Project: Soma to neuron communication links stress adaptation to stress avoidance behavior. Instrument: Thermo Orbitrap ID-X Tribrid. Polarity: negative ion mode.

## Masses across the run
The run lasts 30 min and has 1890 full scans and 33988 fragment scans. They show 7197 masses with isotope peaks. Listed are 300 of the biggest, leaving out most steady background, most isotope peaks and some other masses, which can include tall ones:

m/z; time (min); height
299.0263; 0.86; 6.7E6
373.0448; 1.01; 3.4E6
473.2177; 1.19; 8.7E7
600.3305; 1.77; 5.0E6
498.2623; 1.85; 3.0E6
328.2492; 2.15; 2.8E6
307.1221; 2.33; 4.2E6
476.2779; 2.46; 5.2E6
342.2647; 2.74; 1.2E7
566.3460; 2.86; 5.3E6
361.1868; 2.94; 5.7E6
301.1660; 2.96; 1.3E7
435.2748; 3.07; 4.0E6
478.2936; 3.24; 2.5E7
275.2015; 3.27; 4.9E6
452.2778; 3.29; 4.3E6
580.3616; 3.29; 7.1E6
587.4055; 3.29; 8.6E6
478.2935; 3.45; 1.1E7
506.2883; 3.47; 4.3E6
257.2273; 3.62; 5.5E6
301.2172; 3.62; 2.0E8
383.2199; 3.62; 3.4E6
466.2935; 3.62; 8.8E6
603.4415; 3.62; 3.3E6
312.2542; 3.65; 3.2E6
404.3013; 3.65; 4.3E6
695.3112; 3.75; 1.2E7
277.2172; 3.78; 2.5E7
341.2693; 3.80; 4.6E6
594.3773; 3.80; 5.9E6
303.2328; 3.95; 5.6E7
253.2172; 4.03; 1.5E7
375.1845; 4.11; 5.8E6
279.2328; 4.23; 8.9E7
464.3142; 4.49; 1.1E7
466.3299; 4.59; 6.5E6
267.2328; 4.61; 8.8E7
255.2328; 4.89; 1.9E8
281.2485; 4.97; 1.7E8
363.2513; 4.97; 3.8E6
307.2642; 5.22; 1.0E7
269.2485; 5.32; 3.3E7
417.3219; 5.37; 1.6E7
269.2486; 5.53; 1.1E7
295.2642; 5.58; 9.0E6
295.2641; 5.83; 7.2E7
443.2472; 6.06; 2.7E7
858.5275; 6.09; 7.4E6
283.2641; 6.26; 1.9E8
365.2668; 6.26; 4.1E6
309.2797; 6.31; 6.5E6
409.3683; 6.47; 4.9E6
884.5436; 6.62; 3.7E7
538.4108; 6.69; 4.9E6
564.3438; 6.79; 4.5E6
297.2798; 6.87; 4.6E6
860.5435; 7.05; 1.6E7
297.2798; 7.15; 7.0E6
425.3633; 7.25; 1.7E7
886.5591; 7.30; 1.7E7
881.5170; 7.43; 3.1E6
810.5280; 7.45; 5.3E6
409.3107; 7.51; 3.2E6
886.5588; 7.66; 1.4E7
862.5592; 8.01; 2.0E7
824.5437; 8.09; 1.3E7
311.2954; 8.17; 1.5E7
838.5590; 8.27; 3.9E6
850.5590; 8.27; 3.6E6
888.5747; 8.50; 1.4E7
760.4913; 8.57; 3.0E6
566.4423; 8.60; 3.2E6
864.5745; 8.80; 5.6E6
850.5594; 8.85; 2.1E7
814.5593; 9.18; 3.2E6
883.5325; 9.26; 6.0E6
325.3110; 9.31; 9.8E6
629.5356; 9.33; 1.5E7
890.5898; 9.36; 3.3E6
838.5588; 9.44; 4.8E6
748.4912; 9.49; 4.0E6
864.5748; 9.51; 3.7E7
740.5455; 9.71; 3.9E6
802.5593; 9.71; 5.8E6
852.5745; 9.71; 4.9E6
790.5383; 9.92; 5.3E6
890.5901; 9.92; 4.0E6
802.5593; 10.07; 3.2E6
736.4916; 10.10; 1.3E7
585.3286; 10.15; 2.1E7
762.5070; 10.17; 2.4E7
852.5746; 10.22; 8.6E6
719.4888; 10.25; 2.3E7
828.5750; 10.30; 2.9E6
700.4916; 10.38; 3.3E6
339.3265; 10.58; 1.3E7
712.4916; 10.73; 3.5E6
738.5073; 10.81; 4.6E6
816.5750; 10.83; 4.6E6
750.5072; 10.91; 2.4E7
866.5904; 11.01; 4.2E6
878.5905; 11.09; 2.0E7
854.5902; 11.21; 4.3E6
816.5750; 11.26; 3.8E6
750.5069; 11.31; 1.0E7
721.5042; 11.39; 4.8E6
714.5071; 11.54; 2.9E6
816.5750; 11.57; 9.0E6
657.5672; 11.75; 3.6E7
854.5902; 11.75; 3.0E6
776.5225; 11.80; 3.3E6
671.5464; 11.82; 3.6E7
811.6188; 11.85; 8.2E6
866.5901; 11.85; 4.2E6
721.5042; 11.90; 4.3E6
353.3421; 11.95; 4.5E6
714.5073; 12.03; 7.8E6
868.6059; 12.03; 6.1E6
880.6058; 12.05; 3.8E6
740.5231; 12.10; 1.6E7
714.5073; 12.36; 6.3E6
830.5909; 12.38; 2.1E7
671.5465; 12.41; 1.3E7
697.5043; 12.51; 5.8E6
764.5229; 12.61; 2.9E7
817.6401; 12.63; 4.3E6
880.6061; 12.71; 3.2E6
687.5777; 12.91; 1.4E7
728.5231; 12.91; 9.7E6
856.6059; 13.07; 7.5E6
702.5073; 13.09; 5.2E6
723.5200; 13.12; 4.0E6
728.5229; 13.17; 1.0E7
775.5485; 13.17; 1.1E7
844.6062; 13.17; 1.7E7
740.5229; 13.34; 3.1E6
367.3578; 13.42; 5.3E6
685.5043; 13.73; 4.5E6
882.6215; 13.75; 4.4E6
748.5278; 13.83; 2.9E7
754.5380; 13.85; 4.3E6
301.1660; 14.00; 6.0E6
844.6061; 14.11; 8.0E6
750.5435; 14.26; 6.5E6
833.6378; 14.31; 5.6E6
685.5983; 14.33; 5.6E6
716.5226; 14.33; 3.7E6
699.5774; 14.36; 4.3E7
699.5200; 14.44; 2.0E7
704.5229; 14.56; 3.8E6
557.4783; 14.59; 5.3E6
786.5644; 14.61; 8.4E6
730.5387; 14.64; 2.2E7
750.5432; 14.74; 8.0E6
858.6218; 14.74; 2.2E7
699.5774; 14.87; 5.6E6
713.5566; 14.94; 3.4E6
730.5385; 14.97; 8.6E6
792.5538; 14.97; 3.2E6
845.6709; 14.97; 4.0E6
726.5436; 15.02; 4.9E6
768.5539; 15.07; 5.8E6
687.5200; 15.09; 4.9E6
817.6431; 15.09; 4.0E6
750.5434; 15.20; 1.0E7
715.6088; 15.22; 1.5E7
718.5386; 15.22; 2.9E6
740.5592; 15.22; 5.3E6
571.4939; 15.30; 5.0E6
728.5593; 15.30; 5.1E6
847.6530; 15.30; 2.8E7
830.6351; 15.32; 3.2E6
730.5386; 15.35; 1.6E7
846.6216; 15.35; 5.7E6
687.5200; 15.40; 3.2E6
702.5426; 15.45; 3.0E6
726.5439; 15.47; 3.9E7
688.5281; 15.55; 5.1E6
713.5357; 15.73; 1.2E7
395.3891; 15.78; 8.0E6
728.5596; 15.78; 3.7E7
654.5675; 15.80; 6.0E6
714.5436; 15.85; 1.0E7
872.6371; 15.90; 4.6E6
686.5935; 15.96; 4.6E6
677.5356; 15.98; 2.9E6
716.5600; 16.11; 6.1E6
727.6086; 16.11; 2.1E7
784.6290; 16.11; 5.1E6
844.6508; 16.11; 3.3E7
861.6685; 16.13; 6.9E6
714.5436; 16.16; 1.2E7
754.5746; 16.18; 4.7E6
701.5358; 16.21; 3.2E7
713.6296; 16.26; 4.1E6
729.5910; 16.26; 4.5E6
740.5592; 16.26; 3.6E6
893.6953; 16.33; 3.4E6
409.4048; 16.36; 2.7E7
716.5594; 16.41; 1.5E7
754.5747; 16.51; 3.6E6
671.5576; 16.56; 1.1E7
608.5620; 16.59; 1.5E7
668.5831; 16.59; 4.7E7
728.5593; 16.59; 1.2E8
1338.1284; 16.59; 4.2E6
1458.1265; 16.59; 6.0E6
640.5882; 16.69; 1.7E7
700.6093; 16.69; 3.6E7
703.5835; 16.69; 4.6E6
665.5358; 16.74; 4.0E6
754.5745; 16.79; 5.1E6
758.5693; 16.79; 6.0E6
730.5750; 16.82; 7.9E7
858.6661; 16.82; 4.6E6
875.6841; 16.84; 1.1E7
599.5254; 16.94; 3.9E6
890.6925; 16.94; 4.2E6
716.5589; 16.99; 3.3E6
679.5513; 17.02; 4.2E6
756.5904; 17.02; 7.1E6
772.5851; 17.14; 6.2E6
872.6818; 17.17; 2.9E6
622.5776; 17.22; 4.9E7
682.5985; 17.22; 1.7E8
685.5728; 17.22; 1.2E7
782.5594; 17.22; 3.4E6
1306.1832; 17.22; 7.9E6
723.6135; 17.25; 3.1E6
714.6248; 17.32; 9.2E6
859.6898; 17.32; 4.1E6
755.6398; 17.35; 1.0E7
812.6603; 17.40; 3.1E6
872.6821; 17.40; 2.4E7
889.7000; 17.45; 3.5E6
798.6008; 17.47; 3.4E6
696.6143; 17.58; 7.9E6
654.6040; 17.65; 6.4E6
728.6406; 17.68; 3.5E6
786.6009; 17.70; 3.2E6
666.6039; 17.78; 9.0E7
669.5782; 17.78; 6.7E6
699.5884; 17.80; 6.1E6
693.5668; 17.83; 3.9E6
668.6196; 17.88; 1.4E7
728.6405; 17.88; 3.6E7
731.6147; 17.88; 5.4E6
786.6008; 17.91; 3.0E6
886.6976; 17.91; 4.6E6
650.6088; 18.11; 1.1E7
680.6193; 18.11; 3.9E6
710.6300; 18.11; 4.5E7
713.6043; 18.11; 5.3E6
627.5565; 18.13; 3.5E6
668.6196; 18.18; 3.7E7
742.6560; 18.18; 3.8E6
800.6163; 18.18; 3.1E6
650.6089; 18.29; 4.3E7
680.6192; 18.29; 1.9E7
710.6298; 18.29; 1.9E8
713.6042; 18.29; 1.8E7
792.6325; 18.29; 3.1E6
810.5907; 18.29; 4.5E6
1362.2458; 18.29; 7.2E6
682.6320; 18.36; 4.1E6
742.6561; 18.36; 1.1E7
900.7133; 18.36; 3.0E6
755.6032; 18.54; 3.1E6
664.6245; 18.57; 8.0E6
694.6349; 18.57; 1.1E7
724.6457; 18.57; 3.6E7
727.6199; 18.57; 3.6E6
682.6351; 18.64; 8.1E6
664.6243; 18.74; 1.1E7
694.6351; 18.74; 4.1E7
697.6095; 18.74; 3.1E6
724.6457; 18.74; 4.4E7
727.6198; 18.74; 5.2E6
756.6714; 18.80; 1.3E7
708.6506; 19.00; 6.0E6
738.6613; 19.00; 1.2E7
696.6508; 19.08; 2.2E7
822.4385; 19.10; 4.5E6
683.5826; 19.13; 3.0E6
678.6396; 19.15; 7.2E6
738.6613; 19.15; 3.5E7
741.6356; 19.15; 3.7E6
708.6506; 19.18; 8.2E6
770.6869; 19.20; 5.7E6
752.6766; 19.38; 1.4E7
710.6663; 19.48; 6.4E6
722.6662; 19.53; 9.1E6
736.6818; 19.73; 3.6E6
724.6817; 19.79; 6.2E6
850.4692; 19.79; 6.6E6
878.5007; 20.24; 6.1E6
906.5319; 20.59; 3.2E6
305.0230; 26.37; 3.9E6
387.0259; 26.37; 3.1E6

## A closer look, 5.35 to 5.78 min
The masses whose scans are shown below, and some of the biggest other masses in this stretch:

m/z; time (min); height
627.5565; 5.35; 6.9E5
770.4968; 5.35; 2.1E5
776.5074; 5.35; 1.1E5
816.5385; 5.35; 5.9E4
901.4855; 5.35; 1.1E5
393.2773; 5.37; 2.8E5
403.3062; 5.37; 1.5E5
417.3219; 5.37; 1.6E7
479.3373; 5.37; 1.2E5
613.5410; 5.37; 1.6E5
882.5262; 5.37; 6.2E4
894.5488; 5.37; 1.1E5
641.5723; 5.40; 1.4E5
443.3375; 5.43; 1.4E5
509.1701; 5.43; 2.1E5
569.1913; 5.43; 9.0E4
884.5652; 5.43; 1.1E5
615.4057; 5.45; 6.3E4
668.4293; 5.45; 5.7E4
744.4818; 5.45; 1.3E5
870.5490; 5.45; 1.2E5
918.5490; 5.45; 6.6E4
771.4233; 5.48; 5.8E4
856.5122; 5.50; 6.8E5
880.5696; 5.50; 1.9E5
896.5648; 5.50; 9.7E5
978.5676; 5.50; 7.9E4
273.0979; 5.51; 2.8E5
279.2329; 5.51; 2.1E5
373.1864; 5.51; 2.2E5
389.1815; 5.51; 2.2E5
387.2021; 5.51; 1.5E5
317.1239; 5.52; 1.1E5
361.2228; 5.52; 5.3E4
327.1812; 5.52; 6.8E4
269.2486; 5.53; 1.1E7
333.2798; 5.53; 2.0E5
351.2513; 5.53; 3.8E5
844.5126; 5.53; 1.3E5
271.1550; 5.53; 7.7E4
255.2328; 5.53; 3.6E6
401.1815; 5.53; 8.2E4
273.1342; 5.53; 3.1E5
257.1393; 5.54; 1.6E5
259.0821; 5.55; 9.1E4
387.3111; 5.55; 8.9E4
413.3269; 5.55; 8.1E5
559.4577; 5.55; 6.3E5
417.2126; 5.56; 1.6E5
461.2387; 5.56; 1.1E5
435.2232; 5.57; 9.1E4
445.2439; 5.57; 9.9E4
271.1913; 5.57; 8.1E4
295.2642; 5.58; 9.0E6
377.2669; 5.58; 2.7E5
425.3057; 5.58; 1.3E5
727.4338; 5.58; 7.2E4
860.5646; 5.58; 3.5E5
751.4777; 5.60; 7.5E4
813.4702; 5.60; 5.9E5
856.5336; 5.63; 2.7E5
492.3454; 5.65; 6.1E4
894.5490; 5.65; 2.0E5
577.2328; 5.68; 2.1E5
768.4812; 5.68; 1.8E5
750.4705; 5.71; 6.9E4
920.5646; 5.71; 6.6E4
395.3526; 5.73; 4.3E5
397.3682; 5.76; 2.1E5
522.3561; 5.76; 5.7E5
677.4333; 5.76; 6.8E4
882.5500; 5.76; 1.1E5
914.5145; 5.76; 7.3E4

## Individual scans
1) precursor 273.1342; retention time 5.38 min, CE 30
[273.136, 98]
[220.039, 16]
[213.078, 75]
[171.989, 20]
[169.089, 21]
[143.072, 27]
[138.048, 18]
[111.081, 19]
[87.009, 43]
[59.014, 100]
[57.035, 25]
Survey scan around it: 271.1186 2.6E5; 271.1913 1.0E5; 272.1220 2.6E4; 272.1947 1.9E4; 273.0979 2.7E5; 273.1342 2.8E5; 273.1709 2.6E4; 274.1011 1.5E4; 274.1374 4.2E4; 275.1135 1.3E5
Ion formula C13H21O6-; adduct and structure open.
Assigned peaks:
  273.136: C13H21O6- precursor
  143.072: C7H11O3-
  138.048: C11H6-•
  111.081: C7H11O-
  87.009: C3H3O3-
  59.014: C2H3O2-
  57.035: C3H5O-

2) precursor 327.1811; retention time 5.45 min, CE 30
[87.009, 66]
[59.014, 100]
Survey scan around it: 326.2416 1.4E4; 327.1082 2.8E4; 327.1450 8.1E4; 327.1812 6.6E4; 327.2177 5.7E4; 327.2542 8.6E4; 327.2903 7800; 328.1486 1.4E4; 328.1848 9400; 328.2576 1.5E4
Ion formula C17H27O6-; adduct and structure open.
Assigned peaks:
  87.009: C3H3O3-
  59.014: C2H3O2-

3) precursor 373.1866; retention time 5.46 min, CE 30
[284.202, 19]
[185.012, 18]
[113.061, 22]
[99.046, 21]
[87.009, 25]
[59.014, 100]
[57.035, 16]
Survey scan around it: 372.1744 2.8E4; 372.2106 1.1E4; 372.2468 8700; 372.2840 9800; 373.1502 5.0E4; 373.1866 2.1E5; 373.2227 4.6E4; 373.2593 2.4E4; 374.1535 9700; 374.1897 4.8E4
Ion formula C18H29O8-; adduct and structure open.
Assigned peaks:
  113.061: C6H9O2-
  99.046: C5H7O2-
  87.009: C3H3O3-
  59.014: C2H3O2-
  57.035: C3H5O-

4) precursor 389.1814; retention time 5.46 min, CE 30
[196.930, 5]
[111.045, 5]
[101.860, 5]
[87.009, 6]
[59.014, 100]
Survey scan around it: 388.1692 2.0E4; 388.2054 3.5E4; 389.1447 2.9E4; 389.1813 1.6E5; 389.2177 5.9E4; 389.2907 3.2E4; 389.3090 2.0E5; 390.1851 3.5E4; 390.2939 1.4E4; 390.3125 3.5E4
Ion formula C18H29O9-; adduct and structure open.
Assigned peaks:
  111.045: C6H7O2-
  87.009: C3H3O3-
  59.014: C2H3O2-

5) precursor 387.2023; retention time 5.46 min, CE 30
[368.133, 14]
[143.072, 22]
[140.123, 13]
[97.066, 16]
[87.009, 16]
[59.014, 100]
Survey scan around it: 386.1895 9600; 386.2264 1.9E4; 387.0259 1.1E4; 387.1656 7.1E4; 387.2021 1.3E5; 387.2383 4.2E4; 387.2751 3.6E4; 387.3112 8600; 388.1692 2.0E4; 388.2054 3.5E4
Ion formula C19H31O8-; adduct and structure open.
Assigned peaks:
  143.072: C7H11O3-
  97.066: C6H9O-
  87.009: C3H3O3-
  59.014: C2H3O2-

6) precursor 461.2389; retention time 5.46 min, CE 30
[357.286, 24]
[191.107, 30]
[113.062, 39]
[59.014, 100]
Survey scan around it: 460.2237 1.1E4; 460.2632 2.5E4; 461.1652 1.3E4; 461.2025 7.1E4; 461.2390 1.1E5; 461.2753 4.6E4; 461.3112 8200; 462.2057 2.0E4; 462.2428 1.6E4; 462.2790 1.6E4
Ion formula C22H37O10-; adduct and structure open.
Assigned peaks:
  113.062: C6H9O2-
  59.014: C2H3O2-

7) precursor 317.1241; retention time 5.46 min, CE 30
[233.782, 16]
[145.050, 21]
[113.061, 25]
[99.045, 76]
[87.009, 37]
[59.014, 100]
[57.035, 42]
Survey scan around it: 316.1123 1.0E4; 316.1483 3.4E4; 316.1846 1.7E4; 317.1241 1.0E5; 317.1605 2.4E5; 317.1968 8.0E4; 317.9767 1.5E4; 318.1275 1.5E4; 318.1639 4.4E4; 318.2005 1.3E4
Tentative composition C14H21O8-. The spectrum may be mixed.
Assigned peaks:
  145.050: C6H9O4-
  113.061: C6H9O2-
  99.045: C5H7O2-
  87.009: C3H3O3-
  59.014: C2H3O2-
  57.035: C3H5O-

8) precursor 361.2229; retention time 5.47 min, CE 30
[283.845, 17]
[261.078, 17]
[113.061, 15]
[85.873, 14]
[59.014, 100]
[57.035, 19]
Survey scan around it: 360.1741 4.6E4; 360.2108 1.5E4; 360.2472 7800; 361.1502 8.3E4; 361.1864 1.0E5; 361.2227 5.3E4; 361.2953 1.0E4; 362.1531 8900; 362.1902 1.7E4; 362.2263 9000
Ion formula C18H33O7-; adduct and structure open.
Assigned peaks:
  113.061: C6H9O2-
  59.014: C2H3O2-
  57.035: C3H5O-

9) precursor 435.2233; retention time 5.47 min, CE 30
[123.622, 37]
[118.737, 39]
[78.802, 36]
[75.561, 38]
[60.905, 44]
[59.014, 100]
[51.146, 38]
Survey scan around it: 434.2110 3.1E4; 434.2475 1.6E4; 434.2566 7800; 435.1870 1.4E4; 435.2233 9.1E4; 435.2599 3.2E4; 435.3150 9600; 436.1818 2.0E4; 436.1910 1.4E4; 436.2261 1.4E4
Tentative composition C20H35O10-. This scan alone may not settle the call. Some main peaks are unassigned, so the spectrum may be mixed.

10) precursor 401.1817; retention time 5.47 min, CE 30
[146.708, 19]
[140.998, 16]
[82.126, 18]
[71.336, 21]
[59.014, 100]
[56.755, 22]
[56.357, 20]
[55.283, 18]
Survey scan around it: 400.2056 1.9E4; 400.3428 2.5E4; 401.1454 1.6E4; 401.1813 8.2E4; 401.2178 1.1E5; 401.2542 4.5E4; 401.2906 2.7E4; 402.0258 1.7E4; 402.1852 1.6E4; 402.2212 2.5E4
Ion formula C19H29O9-; adduct and structure open. This scan alone may not settle the call. Some main peaks are unassigned, so the spectrum may be mixed. The spectrum may be mixed.

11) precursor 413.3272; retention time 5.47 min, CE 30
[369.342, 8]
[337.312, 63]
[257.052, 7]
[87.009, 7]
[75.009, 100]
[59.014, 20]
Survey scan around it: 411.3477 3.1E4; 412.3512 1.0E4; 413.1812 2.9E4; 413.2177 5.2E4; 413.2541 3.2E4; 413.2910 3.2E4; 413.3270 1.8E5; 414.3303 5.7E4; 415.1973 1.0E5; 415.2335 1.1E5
Tentative composition C24H45O5-.
Assigned peaks:
  87.009: C3H3O3-
  75.009: C2H3O3-
  59.014: C2H3O2-

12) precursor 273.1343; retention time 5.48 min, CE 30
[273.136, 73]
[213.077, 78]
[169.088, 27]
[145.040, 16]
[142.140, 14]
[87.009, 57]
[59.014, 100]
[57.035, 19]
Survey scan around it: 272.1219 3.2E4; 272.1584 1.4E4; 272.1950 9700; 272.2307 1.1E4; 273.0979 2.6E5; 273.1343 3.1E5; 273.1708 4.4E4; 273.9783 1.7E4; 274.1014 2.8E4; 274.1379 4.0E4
Ion formula C13H21O6-; adduct and structure open.
Assigned peaks:
  273.136: C13H21O6- precursor
  213.077: C10H13O5-
  169.088: C9H13O3-
  87.009: C3H3O3-
  59.014: C2H3O2-
  57.035: C3H5O-

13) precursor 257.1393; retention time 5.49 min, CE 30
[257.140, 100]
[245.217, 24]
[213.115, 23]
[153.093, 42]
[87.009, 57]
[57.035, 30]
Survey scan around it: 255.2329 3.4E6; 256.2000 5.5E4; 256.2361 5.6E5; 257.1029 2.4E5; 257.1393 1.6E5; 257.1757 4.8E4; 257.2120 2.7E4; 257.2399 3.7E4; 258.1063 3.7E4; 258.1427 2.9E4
Ion formula C13H21O5-; adduct and structure open.
Assigned peaks:
  257.140: C13H21O5- precursor
  153.093: C9H13O2-
  87.009: C3H3O3-
  57.035: C3H5O-

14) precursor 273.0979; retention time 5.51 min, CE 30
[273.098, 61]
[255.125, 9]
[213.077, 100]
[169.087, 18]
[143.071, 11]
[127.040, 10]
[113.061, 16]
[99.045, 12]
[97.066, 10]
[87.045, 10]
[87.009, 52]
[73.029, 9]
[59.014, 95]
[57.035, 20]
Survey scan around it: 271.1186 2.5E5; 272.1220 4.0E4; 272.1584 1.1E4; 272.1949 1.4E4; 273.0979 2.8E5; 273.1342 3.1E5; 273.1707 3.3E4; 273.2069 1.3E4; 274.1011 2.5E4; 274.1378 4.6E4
Ion formula C12H17O7-; adduct and structure open.
Assigned peaks:
  273.098: C12H17O7- precursor
  213.077: C10H13O5-
  169.087: C9H13O3-
  143.071: C7H11O3-
  127.040: C6H7O3-
  113.061: C6H9O2-
  99.045: C5H7O2-
  97.066: C6H9O-
  87.045: C4H7O2-
  87.009: C3H3O3-
  73.029: C3H5O2-
  59.014: C2H3O2-
  57.035: C3H5O-

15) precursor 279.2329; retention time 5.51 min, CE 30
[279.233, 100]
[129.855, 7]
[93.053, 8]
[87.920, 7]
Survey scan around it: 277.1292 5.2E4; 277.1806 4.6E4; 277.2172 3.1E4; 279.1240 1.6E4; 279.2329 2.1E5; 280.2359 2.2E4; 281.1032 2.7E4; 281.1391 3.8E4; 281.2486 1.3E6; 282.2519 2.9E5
Tentative composition C18H31O2-. This scan alone may not settle the call.

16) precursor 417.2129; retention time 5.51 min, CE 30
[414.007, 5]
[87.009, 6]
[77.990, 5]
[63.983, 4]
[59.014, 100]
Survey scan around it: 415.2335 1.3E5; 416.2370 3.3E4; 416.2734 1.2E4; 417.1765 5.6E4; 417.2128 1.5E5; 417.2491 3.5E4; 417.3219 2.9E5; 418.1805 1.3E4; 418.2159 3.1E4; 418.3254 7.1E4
Tentative composition C20H33O9-. The spectrum may be mixed.
Assigned peaks:
  87.009: C3H3O3-
  59.014: C2H3O2-

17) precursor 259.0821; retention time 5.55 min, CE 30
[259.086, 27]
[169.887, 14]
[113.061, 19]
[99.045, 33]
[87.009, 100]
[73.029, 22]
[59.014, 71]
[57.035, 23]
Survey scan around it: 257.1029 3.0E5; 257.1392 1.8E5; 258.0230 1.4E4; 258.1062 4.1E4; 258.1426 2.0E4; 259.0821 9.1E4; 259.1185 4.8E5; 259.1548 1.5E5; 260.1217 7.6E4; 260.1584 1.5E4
Ion formula C11H15O7-; adduct and structure open.
Assigned peaks:
  113.061: C6H9O2-
  99.045: C5H7O2-
  87.009: C3H3O3-
  73.029: C3H5O2-
  59.014: C2H3O2-
  57.035: C3H5O-

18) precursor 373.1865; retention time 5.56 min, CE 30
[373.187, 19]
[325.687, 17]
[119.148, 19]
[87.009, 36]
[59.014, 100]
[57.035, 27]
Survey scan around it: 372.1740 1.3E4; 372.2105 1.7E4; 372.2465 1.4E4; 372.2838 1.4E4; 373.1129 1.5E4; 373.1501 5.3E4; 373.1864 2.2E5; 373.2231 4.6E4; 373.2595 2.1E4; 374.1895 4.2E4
Tentative composition C18H29O8-.
Assigned peaks:
  373.187: C18H29O8- precursor
  87.009: C3H3O3-
  59.014: C2H3O2-
  57.035: C3H5O-

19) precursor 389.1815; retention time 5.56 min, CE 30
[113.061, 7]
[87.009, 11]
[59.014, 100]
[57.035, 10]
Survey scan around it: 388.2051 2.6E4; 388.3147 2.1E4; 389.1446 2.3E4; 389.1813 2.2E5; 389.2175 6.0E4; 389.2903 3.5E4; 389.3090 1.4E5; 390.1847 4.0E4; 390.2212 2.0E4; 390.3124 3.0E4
Ion formula C18H29O9-; adduct and structure open.
Assigned peaks:
  113.061: C6H9O2-
  87.009: C3H3O3-
  59.014: C2H3O2-
  57.035: C3H5O-

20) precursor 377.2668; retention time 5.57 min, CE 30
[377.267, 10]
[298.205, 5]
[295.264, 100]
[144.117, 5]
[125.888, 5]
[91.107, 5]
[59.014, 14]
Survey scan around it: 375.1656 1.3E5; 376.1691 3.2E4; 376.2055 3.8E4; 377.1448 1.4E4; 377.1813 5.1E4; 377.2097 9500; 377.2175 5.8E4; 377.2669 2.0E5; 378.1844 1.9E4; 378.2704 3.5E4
Ion formula C21H38NaO4-; adduct and structure open. Another ion of the same compound would help confirm this.
Assigned peaks:
  377.267: C21H38NaO4- precursor
  295.264: C19H35O2-
  59.014: C2H3O2-

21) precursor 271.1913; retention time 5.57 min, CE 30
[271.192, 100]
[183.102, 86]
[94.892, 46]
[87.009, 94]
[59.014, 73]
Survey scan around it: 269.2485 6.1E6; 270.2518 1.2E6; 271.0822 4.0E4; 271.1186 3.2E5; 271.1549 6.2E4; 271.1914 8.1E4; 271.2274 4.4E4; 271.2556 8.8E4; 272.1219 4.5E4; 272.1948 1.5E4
Ion formula C15H27O4-; adduct and structure open.
Assigned peaks:
  271.192: C15H27O4- precursor
  183.102: C10H15O3-
  87.009: C3H3O3-
  59.014: C2H3O2-

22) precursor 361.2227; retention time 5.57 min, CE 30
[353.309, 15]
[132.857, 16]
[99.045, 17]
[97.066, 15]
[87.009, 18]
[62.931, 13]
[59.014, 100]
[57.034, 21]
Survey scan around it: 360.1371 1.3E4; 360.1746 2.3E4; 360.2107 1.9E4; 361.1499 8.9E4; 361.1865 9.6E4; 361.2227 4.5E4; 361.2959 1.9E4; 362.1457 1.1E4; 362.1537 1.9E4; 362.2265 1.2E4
Ion formula C18H33O7-; adduct and structure open.
Assigned peaks:
  99.045: C5H7O2-
  97.066: C6H9O-
  87.009: C3H3O3-
  59.014: C2H3O2-
  57.034: C3H5O-

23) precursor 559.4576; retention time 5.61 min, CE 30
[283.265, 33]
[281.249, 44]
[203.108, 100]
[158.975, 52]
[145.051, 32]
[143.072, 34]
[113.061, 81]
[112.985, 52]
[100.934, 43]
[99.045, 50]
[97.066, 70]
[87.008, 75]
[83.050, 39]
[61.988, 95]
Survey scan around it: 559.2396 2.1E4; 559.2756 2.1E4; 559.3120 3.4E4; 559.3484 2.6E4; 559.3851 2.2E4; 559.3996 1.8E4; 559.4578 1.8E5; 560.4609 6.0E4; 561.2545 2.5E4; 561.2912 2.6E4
No confident match or formula.

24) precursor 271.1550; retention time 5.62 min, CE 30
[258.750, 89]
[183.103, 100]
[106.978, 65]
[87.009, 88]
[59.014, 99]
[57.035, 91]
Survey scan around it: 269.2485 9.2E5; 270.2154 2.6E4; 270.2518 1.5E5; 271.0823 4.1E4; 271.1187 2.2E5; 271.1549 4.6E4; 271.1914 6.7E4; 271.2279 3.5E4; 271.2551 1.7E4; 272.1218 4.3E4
Tentative composition C14H23O5-. The spectrum may be mixed.
Assigned peaks:
  183.103: C10H15O3-
  87.009: C3H3O3-
  59.014: C2H3O2-
  57.035: C3H5O-

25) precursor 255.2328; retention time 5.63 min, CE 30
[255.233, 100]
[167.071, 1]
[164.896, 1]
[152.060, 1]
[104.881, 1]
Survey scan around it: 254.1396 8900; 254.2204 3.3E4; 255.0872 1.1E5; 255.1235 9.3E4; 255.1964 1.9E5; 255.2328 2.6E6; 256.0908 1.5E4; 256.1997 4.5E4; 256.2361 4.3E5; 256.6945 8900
Tentative composition C16H31O2-. This scan alone may not settle the call.

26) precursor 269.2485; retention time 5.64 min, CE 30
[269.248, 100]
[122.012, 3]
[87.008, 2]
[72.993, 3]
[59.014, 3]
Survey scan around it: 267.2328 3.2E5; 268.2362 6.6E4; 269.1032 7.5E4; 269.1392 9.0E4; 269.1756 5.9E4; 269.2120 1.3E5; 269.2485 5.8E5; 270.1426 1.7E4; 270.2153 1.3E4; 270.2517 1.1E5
Tentative composition C17H33O2-. This scan alone may not settle the call.

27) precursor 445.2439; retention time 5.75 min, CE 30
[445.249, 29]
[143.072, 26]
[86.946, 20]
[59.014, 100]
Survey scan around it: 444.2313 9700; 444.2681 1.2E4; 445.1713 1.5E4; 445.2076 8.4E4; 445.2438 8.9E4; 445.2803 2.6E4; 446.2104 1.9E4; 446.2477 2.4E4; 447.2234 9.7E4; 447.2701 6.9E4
Tentative composition C22H37O9-. This scan alone may not settle the call. The spectrum may be mixed.
Assigned peaks:
  445.249: C22H37O9- precursor
  143.072: C7H11O3-
  59.014: C2H3O2-

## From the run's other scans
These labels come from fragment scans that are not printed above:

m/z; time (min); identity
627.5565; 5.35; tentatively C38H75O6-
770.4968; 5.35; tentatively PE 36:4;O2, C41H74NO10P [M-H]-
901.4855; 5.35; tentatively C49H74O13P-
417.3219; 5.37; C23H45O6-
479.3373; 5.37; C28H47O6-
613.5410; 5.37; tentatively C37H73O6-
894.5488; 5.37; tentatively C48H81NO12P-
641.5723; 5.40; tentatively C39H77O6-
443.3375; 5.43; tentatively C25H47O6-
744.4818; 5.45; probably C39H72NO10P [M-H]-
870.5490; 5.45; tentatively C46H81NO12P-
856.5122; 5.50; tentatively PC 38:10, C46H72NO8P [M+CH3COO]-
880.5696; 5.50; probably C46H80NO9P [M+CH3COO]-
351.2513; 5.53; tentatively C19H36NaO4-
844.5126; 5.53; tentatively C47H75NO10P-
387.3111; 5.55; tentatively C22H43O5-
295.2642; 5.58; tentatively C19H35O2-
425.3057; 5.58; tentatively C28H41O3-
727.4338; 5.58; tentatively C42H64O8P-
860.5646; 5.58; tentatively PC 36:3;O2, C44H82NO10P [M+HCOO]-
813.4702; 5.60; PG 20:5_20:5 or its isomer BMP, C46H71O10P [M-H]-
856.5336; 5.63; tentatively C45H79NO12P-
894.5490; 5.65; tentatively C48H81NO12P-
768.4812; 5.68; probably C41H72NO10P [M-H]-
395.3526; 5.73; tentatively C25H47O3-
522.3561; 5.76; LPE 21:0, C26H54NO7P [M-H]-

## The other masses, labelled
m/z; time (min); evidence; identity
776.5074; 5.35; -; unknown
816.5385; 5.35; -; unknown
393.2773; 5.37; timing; probably [M+Cl]- of the molecule that gives 417.3219 (C21H42O4)
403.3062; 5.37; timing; probably [M+HCOO]- of the molecule that gives 417.3219 (C21H42O4)
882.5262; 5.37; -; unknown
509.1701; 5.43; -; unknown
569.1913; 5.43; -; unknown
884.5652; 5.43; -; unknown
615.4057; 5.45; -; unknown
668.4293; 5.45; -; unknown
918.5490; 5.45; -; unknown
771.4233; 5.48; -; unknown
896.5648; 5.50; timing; probably [M-H+CH3COONa]- of the molecule that gives 860.5646 (tentatively PC 36:3;O2)
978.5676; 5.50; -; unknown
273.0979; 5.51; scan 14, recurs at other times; C12H17O7- (perhaps background, or a peak's tail)
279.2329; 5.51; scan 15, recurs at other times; tentatively C18H31O2- (perhaps background, or a peak's tail)
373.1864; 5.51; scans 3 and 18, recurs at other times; C18H29O8- (perhaps background, or a peak's tail)
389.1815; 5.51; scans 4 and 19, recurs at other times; C18H29O9- (perhaps background, or a peak's tail)
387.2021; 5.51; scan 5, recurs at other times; C19H31O8- (perhaps background, or a peak's tail)
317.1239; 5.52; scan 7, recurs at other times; tentatively C14H21O8- (the spectrum may be mixed) (perhaps background, or a peak's tail)
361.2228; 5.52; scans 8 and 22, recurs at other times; C18H33O7- (perhaps background, or a peak's tail)
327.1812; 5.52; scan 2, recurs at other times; C17H27O6- (perhaps background, or a peak's tail)
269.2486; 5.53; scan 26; tentatively C17H33O2-
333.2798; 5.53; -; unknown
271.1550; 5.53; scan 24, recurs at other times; tentatively C14H23O5- (the spectrum may be mixed) (perhaps background, or a peak's tail)
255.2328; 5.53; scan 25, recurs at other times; tentatively C16H31O2- (perhaps background, or a peak's tail)
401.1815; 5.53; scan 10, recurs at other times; probably C19H29O9- (the spectrum may be mixed) (perhaps background, or a peak's tail)
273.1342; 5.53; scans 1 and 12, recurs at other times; C13H21O6- (perhaps background, or a peak's tail)
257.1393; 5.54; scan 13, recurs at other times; C13H21O5- (perhaps background, or a peak's tail)
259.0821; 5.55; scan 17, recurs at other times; C11H15O7- (perhaps background, or a peak's tail)
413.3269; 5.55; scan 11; tentatively C24H45O5-
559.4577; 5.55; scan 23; unknown
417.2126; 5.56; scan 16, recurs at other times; tentatively C20H33O9- (the spectrum may be mixed) (perhaps background, or a peak's tail)
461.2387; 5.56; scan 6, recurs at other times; C22H37O10- (perhaps background, or a peak's tail)
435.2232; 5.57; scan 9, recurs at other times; tentatively C20H35O10- (the spectrum may be mixed) (perhaps background, or a peak's tail)
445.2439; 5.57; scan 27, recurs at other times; tentatively C22H37O9- (the spectrum may be mixed) (perhaps background, or a peak's tail)
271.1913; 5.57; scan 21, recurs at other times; C15H27O4- (perhaps background, or a peak's tail)
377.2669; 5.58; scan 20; probably C21H38NaO4-
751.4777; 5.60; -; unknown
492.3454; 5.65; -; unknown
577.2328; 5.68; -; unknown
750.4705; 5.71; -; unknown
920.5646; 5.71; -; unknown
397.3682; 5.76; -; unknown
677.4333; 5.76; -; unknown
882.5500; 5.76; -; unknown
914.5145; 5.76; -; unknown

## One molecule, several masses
- At 5.37 min, 3 masses probably come from one molecule, C21H42O4: 417.3219 [M+CH3COO]-, 403.3062 [M+HCOO]- and 393.2773 [M+Cl]-.
- At 5.58 min, 2 masses probably come from one molecule, tentatively PC 36:3;O2 (C44H82NO10P): 860.5646 [M+HCOO]- and 896.5648 [M-H+CH3COONa]-.